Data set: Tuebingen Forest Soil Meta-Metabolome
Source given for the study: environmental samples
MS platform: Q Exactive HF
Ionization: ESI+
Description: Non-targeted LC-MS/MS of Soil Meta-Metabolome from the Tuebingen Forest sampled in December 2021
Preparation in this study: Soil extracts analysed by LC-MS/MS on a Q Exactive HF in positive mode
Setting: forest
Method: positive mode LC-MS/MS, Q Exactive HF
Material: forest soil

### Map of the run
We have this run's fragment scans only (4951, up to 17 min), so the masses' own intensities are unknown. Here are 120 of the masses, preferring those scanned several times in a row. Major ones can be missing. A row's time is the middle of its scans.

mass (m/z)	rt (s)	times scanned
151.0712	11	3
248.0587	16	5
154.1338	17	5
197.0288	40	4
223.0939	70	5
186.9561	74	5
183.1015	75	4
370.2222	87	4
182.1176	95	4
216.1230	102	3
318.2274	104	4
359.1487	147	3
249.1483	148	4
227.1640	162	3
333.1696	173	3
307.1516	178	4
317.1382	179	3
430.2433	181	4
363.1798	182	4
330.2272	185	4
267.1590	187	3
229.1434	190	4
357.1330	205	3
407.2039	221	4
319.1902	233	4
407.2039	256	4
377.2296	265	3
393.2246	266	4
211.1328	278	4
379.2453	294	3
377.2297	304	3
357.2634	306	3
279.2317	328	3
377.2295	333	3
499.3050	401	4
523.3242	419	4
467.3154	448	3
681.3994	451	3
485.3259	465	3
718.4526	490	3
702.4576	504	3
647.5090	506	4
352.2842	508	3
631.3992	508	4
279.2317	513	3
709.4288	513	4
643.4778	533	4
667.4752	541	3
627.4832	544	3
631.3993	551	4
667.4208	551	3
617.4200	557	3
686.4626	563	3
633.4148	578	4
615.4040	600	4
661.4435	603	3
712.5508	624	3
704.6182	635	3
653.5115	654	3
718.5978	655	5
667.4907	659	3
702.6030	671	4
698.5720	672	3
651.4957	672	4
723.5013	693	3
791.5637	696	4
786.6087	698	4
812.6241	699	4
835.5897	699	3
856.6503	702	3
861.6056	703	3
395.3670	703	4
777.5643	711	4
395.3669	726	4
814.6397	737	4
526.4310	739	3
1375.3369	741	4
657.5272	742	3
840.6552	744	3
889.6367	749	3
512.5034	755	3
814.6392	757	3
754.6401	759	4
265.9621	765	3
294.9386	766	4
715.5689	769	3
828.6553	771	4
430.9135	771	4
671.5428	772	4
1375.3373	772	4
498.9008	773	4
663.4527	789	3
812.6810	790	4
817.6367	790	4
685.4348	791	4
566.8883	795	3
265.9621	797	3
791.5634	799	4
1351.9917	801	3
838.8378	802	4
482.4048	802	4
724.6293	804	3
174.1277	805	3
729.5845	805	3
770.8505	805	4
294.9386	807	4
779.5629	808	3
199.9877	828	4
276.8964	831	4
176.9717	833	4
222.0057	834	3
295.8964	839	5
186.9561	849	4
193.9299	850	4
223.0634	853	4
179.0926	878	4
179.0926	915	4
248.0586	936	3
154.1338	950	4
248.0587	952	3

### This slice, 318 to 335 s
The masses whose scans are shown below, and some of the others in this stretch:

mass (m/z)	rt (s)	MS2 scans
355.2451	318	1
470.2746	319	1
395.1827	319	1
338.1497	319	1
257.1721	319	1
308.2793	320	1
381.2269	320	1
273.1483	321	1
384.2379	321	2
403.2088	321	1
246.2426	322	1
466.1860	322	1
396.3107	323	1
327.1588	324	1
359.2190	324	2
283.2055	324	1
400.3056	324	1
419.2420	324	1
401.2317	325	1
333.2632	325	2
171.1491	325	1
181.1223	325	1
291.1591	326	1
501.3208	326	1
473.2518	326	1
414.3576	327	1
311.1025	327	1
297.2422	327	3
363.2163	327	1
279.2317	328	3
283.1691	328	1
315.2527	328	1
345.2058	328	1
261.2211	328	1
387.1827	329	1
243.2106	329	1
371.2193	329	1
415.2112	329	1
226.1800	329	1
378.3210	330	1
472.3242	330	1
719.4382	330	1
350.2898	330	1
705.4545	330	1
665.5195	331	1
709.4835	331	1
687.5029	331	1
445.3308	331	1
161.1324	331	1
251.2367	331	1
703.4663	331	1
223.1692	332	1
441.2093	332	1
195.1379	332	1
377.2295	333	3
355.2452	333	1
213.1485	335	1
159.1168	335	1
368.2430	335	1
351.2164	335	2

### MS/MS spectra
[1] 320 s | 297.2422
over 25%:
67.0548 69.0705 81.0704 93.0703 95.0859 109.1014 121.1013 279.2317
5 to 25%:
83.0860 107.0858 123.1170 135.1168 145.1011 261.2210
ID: Tentatively the lipid FA 18:1;O2 (C18H34O4, [M+H-H2O]+). (p = 0.55).
Assigned peaks:
  m/z 67.0548 C5H7+
  m/z 69.0705 C5H9+
  m/z 81.0704 C6H9+
  m/z 83.0860 C6H11+
  m/z 93.0703 C7H9+
  m/z 95.0859 C7H11+
  m/z 107.0858 C8H11+
  m/z 109.1014 C8H13+
  m/z 261.2210 C18H29O+
  m/z 279.2317 C18H31O2+

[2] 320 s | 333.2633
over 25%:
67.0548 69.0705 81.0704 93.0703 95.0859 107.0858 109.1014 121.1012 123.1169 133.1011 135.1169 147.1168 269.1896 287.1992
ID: Ion C18H37O5+, likely [M+H]+ of C18H36O5; structure open. (p = 0.95).
Assigned peaks:
  m/z 67.0548 C5H7+
  m/z 69.0705 C5H9+
  m/z 81.0704 C6H9+
  m/z 93.0703 C7H9+
  m/z 95.0859 C7H11+
  m/z 107.0858 C8H11+
  m/z 109.1014 C8H13+

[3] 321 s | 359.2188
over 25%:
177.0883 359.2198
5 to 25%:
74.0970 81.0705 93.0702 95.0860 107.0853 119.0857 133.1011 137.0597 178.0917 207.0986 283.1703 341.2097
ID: Best ion formula, uncertain: C20H32NaO4+. (p = 0.86).
Candidates for C20H32O4 [M+Na]+, with the chance of each:
  Prostaglandin A1, CCCCCC(O)C=CC1C=CC(=O)C1CCCCCCC(=O)O (0.26)
  PGB1, CCCCCC(O)C=CC1=C(CCCCCCC(=O)O)C(=O)CC1 (0.09)
  other (0.65)
Assigned peaks:
  m/z 81.0705 C6H9+
  m/z 93.0702 C7H9+
  m/z 95.0860 C7H11+
  m/z 107.0853 C8H11+
  m/z 119.0857 C9H11+
  m/z 137.0597 C8H9O2+
  m/z 177.0883 C9H14NaO2+
  m/z 207.0986 C10H16NaO3+
  m/z 341.2097 C20H30NaO3+
  m/z 359.2198 precursor

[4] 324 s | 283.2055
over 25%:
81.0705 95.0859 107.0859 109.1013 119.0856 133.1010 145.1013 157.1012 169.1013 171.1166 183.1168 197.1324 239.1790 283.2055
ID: Ion formula C20H27O+; adduct and structure open. (p = 1.00).
Assigned peaks:
  m/z 81.0705 C6H9+
  m/z 95.0859 C7H11+
  m/z 107.0859 C8H11+
  m/z 109.1013 C8H13+
  m/z 119.0856 C9H11+
  m/z 169.1013 C13H13+
  m/z 183.1168 C14H15+
  m/z 197.1324 C15H17+
  m/z 239.1790 C18H23+
  m/z 283.2055 precursor

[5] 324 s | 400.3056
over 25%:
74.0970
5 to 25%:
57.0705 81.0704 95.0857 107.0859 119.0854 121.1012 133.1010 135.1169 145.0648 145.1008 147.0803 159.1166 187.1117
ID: Best ion formula, uncertain: C22H42NO5+. (p = 0.86).
Assigned peaks:
  m/z 57.0705 C4H9+
  m/z 81.0704 C6H9+
  m/z 95.0857 C7H11+
  m/z 107.0859 C8H11+
  m/z 119.0854 C9H11+
  m/z 145.0648 C10H9O+
  m/z 147.0803 C10H11O+
  m/z 187.1117 C13H15O+

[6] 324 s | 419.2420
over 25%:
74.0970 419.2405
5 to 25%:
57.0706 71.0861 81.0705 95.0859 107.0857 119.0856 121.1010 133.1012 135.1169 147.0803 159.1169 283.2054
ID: Fragments with one fitting formula: 147.0803 C10H11O+, 119.0856 C9H11+, 107.0857 C8H11+, 95.0859 C7H11+, 74.0970 C4H12N+.

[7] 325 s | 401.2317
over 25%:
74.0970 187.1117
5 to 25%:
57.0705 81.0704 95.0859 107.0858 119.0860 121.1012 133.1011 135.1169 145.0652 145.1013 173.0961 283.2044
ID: Ion formula C24H33O5+; adduct and structure open. (p = 1.00).
Assigned peaks:
  m/z 57.0705 C4H9+
  m/z 81.0704 C6H9+
  m/z 95.0859 C7H11+
  m/z 107.0858 C8H11+
  m/z 119.0860 C9H11+
  m/z 145.0652 C10H9O+
  m/z 173.0961 C12H13O+
  m/z 187.1117 C13H15O+

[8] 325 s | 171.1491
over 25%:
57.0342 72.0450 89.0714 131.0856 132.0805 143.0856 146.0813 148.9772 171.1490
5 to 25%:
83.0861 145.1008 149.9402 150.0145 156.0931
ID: Ion C9H19N2O+, likely [M+H]+ of C9H18N2O; structure open.

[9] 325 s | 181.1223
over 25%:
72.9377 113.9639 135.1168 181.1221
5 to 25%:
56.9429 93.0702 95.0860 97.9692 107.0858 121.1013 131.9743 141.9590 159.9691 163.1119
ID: Ion formula C11H17O2+; adduct and structure open.

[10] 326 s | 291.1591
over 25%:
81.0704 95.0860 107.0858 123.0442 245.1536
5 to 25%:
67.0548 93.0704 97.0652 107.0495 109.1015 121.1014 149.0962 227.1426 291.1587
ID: Ion formula C17H23O4+; adduct and structure open. (p = 0.99).
Assigned peaks:
  m/z 67.0548 C5H7+
  m/z 81.0704 C6H9+
  m/z 93.0704 C7H9+
  m/z 95.0860 C7H11+
  m/z 97.0652 C6H9O+
  m/z 107.0495 C7H7O+
  m/z 107.0858 C8H11+
  m/z 109.1015 C8H13+
  m/z 123.0442 C7H7O2+
  m/z 227.1426 C16H19O+
  m/z 245.1536 C16H21O2+
  m/z 291.1587 precursor

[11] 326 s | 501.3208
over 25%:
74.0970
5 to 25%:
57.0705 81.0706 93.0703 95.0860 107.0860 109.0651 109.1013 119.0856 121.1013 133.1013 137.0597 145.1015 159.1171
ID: Best ion formula, uncertain: C30H45O6+. (p = 0.87).
Assigned peaks:
  m/z 57.0705 C4H9+
  m/z 81.0706 C6H9+
  m/z 93.0703 C7H9+
  m/z 95.0860 C7H11+
  m/z 107.0860 C8H11+
  m/z 109.0651 C7H9O+
  m/z 109.1013 C8H13+
  m/z 119.0856 C9H11+
  m/z 137.0597 C8H9O2+

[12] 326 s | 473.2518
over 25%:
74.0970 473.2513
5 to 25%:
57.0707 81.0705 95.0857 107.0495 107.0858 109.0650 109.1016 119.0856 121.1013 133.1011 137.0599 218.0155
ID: Fragments with one fitting formula: 137.0599 C8H9O2+, 119.0856 C9H11+, 109.1016 C8H13+, 109.0650 C7H9O+, 107.0858 C8H11+, 107.0495 C7H7O+, 95.0857 C7H11+.

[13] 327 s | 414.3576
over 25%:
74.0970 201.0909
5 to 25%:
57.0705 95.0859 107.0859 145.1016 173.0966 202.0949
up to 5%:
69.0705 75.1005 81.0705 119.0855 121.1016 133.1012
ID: Best ion formula, uncertain: C24H48NO4+. (p = 0.65).
Assigned peaks:
  m/z 57.0705 C4H9+
  m/z 74.0970 C4H12N+
  m/z 81.0705 C6H9+
  m/z 95.0859 C7H11+
  m/z 107.0859 C8H11+
  m/z 119.0855 C9H11+
  m/z 173.0966 C12H13O+

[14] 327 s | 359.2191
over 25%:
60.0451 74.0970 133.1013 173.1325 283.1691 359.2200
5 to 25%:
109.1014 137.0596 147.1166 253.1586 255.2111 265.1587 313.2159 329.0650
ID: Best ion formula, uncertain: C20H32NaO4+. This scan alone may not settle the call. (p = 0.84).
Candidates for C20H32O4 [M+Na]+, with the chance of each:
  Prostaglandin A1, CCCCCC(O)C=CC1C=CC(=O)C1CCCCCCC(=O)O (0.19)
  PGB1, CCCCCC(O)C=CC1=C(CCCCCCC(=O)O)C(=O)CC1 (0.07)
  other (0.74)
Assigned peaks:
  m/z 109.1014 C8H13+
  m/z 137.0596 C8H9O2+
  m/z 253.1586 C18H21O+
  m/z 255.2111 C19H27+
  m/z 359.2200 precursor

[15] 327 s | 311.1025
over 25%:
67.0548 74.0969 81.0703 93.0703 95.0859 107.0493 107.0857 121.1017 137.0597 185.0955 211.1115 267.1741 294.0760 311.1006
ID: Neutral losses: NH3 to 294.0760. Fragments with one fitting formula: 107.0857 C8H11+, 107.0493 C7H7O+, 95.0859 C7H11+, 93.0703 C7H9+, 81.0703 C6H9+, 74.0969 C4H12N+.

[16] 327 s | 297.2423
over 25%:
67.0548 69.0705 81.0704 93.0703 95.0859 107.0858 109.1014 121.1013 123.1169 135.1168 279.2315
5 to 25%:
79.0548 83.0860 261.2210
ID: Appears at about the same time as scan 2, and the two masses fit one molecule, C18H36O5, as [M+H]+ there and [M+H-2H2O]+ here. From this scan alone: Tentatively the lipid FA 18:1;O2 (C18H34O4, [M+H-H2O]+). (p = 0.55).
Assigned peaks:
  m/z 67.0548 C5H7+
  m/z 69.0705 C5H9+
  m/z 79.0548 C6H7+
  m/z 81.0704 C6H9+
  m/z 83.0860 C6H11+
  m/z 93.0703 C7H9+
  m/z 95.0859 C7H11+
  m/z 107.0858 C8H11+
  m/z 109.1014 C8H13+
  m/z 261.2210 C18H29O+
  m/z 279.2315 C18H31O2+

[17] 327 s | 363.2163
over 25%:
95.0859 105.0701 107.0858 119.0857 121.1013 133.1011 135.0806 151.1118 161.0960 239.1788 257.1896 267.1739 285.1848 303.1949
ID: Ion C21H31O5+, likely [M+H]+ of C21H30O5; structure open. (p = 0.92).
Candidates for C21H30O5 [M+H]+, with the chance of each:
  cespitulactone A monoacetate, C=C1CCC2CCC(OC(=O)CC(C)=CC(OC(C)=O)C1)C(=O)C2(C)C (0.07)
  ludongnin G, COC1OCC2(C)CCCC3(COC(=O)C45CC(CCC43)C(C)C5=O)C12 (0.06)
  C=C1CCC2CCC(=O)C(O)(C(=O)CC(C)=CC(OC(C)=O)C1)C2(C)C (0.03)
  other (0.84)
Assigned peaks:
  m/z 95.0859 C7H11+
  m/z 105.0701 C8H9+
  m/z 107.0858 C8H11+
  m/z 119.0857 C9H11+
  m/z 135.0806 C9H11O+
  m/z 151.1118 C10H15O+
  m/z 161.0960 C11H13O+
  m/z 239.1788 C18H23+
  m/z 257.1896 C18H25O+
  m/z 267.1739 C19H23O+
  m/z 285.1848 C19H25O2+
  m/z 303.1949 C19H27O3+

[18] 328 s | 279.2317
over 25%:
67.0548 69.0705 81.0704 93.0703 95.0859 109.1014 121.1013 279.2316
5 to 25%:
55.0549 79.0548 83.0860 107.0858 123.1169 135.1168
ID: Elutes with scan 1, and the two masses fit one molecule, C18H34O4, as [M+H-H2O]+ there and [M+H-2H2O]+ here. The ion is then C18H31O2+.
Assigned peaks:
  m/z 55.0549 C4H7+
  m/z 67.0548 C5H7+
  m/z 69.0705 C5H9+
  m/z 79.0548 C6H7+
  m/z 81.0704 C6H9+
  m/z 83.0860 C6H11+
  m/z 93.0703 C7H9+
  m/z 95.0859 C7H11+
  m/z 107.0858 C8H11+
  m/z 109.1014 C8H13+
  m/z 279.2316 precursor

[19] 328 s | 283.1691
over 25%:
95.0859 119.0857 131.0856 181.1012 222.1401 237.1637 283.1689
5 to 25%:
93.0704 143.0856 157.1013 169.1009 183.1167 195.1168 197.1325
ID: Ion formula C19H23O2+; adduct and structure open. (p = 0.99).
Assigned peaks:
  m/z 93.0704 C7H9+
  m/z 95.0859 C7H11+
  m/z 119.0857 C9H11+
  m/z 143.0856 C11H11+
  m/z 169.1009 C13H13+
  m/z 181.1012 C14H13+
  m/z 183.1167 C14H15+
  m/z 195.1168 C15H15+
  m/z 197.1325 C15H17+
  m/z 222.1401 C17H18+•
  m/z 237.1637 C18H21+
  m/z 283.1689 precursor

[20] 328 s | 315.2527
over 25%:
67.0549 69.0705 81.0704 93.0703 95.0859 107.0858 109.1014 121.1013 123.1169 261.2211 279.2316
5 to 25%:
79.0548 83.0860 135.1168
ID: Elutes with scan 1, and together they fit one molecule, C18H34O4, as [M+H-H2O]+ there and [M+H]+ here. So this ion is probably C18H35O4+.
Assigned peaks:
  m/z 67.0549 C5H7+
  m/z 69.0705 C5H9+
  m/z 79.0548 C6H7+
  m/z 81.0704 C6H9+
  m/z 83.0860 C6H11+
  m/z 93.0703 C7H9+
  m/z 95.0859 C7H11+
  m/z 107.0858 C8H11+
  m/z 109.1014 C8H13+
  m/z 261.2211 C18H29O+
  m/z 279.2316 C18H31O2+

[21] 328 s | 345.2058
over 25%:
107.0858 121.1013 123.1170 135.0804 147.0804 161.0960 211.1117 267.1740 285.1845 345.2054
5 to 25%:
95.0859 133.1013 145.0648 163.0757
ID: Ion C21H29O4+, likely [M+H]+ of C21H28O4; structure open. (p = 0.84).
Assigned peaks:
  m/z 95.0859 C7H11+
  m/z 107.0858 C8H11+
  m/z 135.0804 C9H11O+
  m/z 145.0648 C10H9O+
  m/z 147.0804 C10H11O+
  m/z 161.0960 C11H13O+
  m/z 163.0757 C10H11O2+
  m/z 211.1117 C15H15O+
  m/z 267.1740 C19H23O+
  m/z 285.1845 C19H25O2+
  m/z 345.2054 precursor

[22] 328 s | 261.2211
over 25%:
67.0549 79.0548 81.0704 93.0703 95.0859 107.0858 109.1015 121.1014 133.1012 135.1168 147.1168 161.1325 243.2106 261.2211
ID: Ion formula C18H29O+; adduct and structure open. (p = 1.00).
Assigned peaks:
  m/z 67.0549 C5H7+
  m/z 79.0548 C6H7+
  m/z 81.0704 C6H9+
  m/z 93.0703 C7H9+
  m/z 95.0859 C7H11+
  m/z 107.0858 C8H11+
  m/z 109.1015 C8H13+
  m/z 161.1325 C12H17+
  m/z 243.2106 C18H27+
  m/z 261.2211 precursor

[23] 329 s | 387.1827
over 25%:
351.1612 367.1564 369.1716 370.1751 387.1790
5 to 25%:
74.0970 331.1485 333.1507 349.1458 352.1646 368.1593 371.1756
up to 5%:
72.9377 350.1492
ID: Level 4: C20H24FN4O3+.
Assigned peaks:
  m/z 74.0970 C4H12N+
  m/z 333.1507 C20H18FN4+
  m/z 351.1612 C20H20FN4O+
  m/z 369.1716 C20H22FN4O2+
  m/z 387.1790 precursor

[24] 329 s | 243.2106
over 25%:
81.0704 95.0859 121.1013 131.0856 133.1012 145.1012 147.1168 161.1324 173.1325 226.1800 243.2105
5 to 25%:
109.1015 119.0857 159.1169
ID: Ion formula C18H27+; adduct and structure open. (p = 1.00).
Assigned peaks:
  m/z 81.0704 C6H9+
  m/z 95.0859 C7H11+
  m/z 109.1015 C8H13+
  m/z 119.0857 C9H11+
  m/z 161.1324 C12H17+
  m/z 243.2105 precursor

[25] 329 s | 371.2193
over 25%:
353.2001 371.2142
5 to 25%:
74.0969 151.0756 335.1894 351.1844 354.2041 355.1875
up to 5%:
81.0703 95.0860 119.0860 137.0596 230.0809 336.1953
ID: Comes out with scan 2, and the two masses fit one molecule, C18H36O5, as [M+H]+ there and [M+K]+ here. Without that clue: Fragments with one fitting formula: 151.0756 C9H11O2+, 119.0860 C9H11+, 95.0860 C7H11+, 81.0703 C6H9+, 74.0969 C4H12N+.

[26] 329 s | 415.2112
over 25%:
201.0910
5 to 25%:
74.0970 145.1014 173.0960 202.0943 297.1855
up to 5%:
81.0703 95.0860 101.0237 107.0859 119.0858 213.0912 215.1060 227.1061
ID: Ion C24H31O6+, likely [M+H]+ of C24H30O6; structure open. (p = 0.85). Likely class: Prenol lipids.
Assigned peaks:
  m/z 95.0860 C7H11+
  m/z 173.0960 C12H13O+
  m/z 201.0910 C13H13O2+
  m/z 215.1060 C14H15O2+
  m/z 297.1855 C20H25O2+

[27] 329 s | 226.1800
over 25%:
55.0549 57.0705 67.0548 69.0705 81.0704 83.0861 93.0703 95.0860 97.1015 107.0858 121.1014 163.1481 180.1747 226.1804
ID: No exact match. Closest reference: FA 13:1;O2 ([M+H-H2O]+ 227.1642), shifted by -0.9840 (+HN -O). That gives C13H24NO2+. Most simply O replaced by NH (such as acid to amide), position undetermined. Treat the relationship as a lead only.
Assigned peaks:
  m/z 55.0549 C4H7+
  m/z 57.0705 C4H9+
  m/z 67.0548 C5H7+
  m/z 69.0705 C5H9+
  m/z 81.0704 C6H9+
  m/z 83.0861 C6H11+
  m/z 93.0703 C7H9+
  m/z 95.0860 C7H11+
  m/z 97.1015 C7H13+
  m/z 107.0858 C8H11+
  m/z 163.1481 C12H19+
  m/z 180.1747 C12H22N+
  m/z 226.1804 precursor

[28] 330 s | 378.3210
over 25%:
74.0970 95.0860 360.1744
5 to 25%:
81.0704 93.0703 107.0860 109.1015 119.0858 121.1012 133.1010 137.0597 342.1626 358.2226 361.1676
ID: Fragments with one fitting formula: 119.0858 C9H11+, 109.1015 C8H13+, 107.0860 C8H11+, 95.0860 C7H11+, 93.0703 C7H9+, 81.0704 C6H9+.

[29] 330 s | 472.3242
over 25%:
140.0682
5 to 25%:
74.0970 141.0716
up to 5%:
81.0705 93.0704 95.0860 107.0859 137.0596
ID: Ranked ion formulas (unconfirmed): C23H47NNaO7+ 0.12.

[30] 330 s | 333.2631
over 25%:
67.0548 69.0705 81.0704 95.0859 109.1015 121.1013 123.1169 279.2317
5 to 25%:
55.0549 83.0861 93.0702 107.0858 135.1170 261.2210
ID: Ion C18H37O5+, likely [M+H]+ of C18H36O5; structure open. (p = 0.97). Likely class: Fatty Acyls.
Candidates for C18H36O5 [M+H]+, with the chance of each:
  CCCCCC(O)C(O)CC(O)CCCCCCCCC(=O)O (in silico) (0.05)
  9,10,13-trihydroxystearic acid, CCCCCC(O)CCC(O)C(O)CCCCCCCC(=O)O (0.04)
  9,12,13-trihydroxyoctadecanoic acid, CCCCCC(O)C(O)CCC(O)CCCCCCCC(=O)O (in silico) (0.03)
  other (0.88)
Assigned peaks:
  m/z 55.0549 C4H7+
  m/z 67.0548 C5H7+
  m/z 69.0705 C5H9+
  m/z 81.0704 C6H9+
  m/z 83.0861 C6H11+
  m/z 93.0702 C7H9+
  m/z 95.0859 C7H11+
  m/z 107.0858 C8H11+
  m/z 109.1015 C8H13+
  m/z 261.2210 C18H29O+
  m/z 279.2317 C18H31O2+

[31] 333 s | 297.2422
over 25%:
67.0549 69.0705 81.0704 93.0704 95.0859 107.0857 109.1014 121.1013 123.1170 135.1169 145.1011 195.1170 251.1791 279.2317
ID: This mass peaks at the same time as that of scan 2, and together they fit one molecule, C18H36O5, as [M+H]+ there and [M+H-2H2O]+ here. Without that clue: Tentatively the lipid FA 18:1;O2 (C18H34O4, [M+H-H2O]+). (p = 0.54).
Assigned peaks:
  m/z 67.0549 C5H7+
  m/z 69.0705 C5H9+
  m/z 81.0704 C6H9+
  m/z 93.0704 C7H9+
  m/z 95.0859 C7H11+
  m/z 107.0857 C8H11+
  m/z 109.1014 C8H13+
  m/z 279.2317 C18H31O2+

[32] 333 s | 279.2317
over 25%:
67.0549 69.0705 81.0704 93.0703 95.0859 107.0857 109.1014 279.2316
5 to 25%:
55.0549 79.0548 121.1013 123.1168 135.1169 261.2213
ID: This mass peaks at the same time as that of scan 1, and together they fit one molecule, C18H34O4, as [M+H-H2O]+ there and [M+H-2H2O]+ here. The ion is then C18H31O2+.
Assigned peaks:
  m/z 55.0549 C4H7+
  m/z 67.0549 C5H7+
  m/z 69.0705 C5H9+
  m/z 79.0548 C6H7+
  m/z 81.0704 C6H9+
  m/z 93.0703 C7H9+
  m/z 95.0859 C7H11+
  m/z 107.0857 C8H11+
  m/z 109.1014 C8H13+
  m/z 261.2213 C18H29O+
  m/z 279.2316 precursor

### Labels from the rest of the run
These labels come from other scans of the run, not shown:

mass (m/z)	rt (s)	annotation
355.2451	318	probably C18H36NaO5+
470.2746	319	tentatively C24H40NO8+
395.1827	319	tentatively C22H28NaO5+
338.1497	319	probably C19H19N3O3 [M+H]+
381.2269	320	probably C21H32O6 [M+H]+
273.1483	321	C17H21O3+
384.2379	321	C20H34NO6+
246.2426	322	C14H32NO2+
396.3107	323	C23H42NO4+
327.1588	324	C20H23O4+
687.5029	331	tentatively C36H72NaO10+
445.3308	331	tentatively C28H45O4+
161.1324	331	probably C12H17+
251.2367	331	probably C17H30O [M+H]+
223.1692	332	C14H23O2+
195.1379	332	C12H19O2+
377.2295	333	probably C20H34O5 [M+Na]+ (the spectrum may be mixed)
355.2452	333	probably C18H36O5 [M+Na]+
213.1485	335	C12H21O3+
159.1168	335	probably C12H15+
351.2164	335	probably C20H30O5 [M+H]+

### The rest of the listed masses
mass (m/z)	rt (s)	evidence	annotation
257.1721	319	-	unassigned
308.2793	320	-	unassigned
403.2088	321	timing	probably [M+Na]+ of the molecule that gives 381.2269 (C21H32O6)
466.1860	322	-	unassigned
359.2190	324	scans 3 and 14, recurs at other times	tentatively C20H32NaO4+ (perhaps background, or a peak's tail)
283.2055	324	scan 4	C20H27O+
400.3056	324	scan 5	tentatively C22H42NO5+
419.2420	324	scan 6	unassigned
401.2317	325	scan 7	C24H33O5+
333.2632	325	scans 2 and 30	probably C18H36O5 [M+H]+
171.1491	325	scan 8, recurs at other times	probably C9H18N2O [M+H]+ (perhaps background, or a peak's tail)
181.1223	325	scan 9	probably C11H17O2+
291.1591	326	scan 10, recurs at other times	C17H23O4+ (perhaps background, or a peak's tail)
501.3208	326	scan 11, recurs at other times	tentatively C30H45O6+ (perhaps background, or a peak's tail)
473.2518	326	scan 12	unassigned
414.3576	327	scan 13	tentatively C24H48NO4+
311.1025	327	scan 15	unassigned
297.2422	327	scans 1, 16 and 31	tentatively FA 18:1;O2, C18H34O4 [M+H-H2O]+
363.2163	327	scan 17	probably C21H30O5 [M+H]+
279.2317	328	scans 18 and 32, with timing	probably [M+H-2H2O]+ of the molecule that gives 297.2422 (tentatively FA 18:1;O2)
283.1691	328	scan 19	C19H23O2+
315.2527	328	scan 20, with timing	probably [M+H]+ of the molecule that gives 297.2422 (tentatively FA 18:1;O2)
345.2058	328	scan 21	probably C21H28O4 [M+H]+
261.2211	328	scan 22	C18H29O+
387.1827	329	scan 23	C20H24FN4O3+
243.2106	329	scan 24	C18H27+
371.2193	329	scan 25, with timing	probably [M+K]+ of the molecule that gives 333.2632 (C18H36O5)
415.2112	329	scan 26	probably C24H30O6 [M+H]+
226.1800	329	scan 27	C13H24NO2+
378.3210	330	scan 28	unassigned
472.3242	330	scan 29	unassigned
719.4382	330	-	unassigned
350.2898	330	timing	probably [M+NH4]+ of the molecule that gives 355.2452 (C18H36O5)
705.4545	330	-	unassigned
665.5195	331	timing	probably [2M+H]+ of the molecule that gives 355.2452 (C18H36O5)
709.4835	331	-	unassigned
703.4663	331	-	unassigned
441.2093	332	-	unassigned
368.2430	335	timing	probably [M+NH4]+ of the molecule that gives 351.2164 (C20H30O5)

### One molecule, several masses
- At 320 s, 2 masses probably come from one molecule, C21H32O6: 381.2269 [M+H]+ and 403.2088 [M+Na]+.
- At 325 s, 2 masses probably come from one molecule, C18H36O5: 333.2632 [M+H]+ and 371.2193 [M+K]+.
- At 327 s, 3 masses probably come from one molecule, tentatively FA 18:1;O2 (C18H34O4): 297.2422 [M+H-H2O]+, 315.2527 [M+H]+ and 279.2317 [M+H-2H2O]+.
- At 333 s, 3 masses probably come from one molecule, C18H36O5: 355.2452 [M+Na]+, 350.2898 [M+NH4]+ and 665.5195 [2M+H]+.
- At 335 s, 2 masses probably come from one molecule, C20H30O5: 351.2164 [M+H]+ and 368.2430 [M+NH4]+.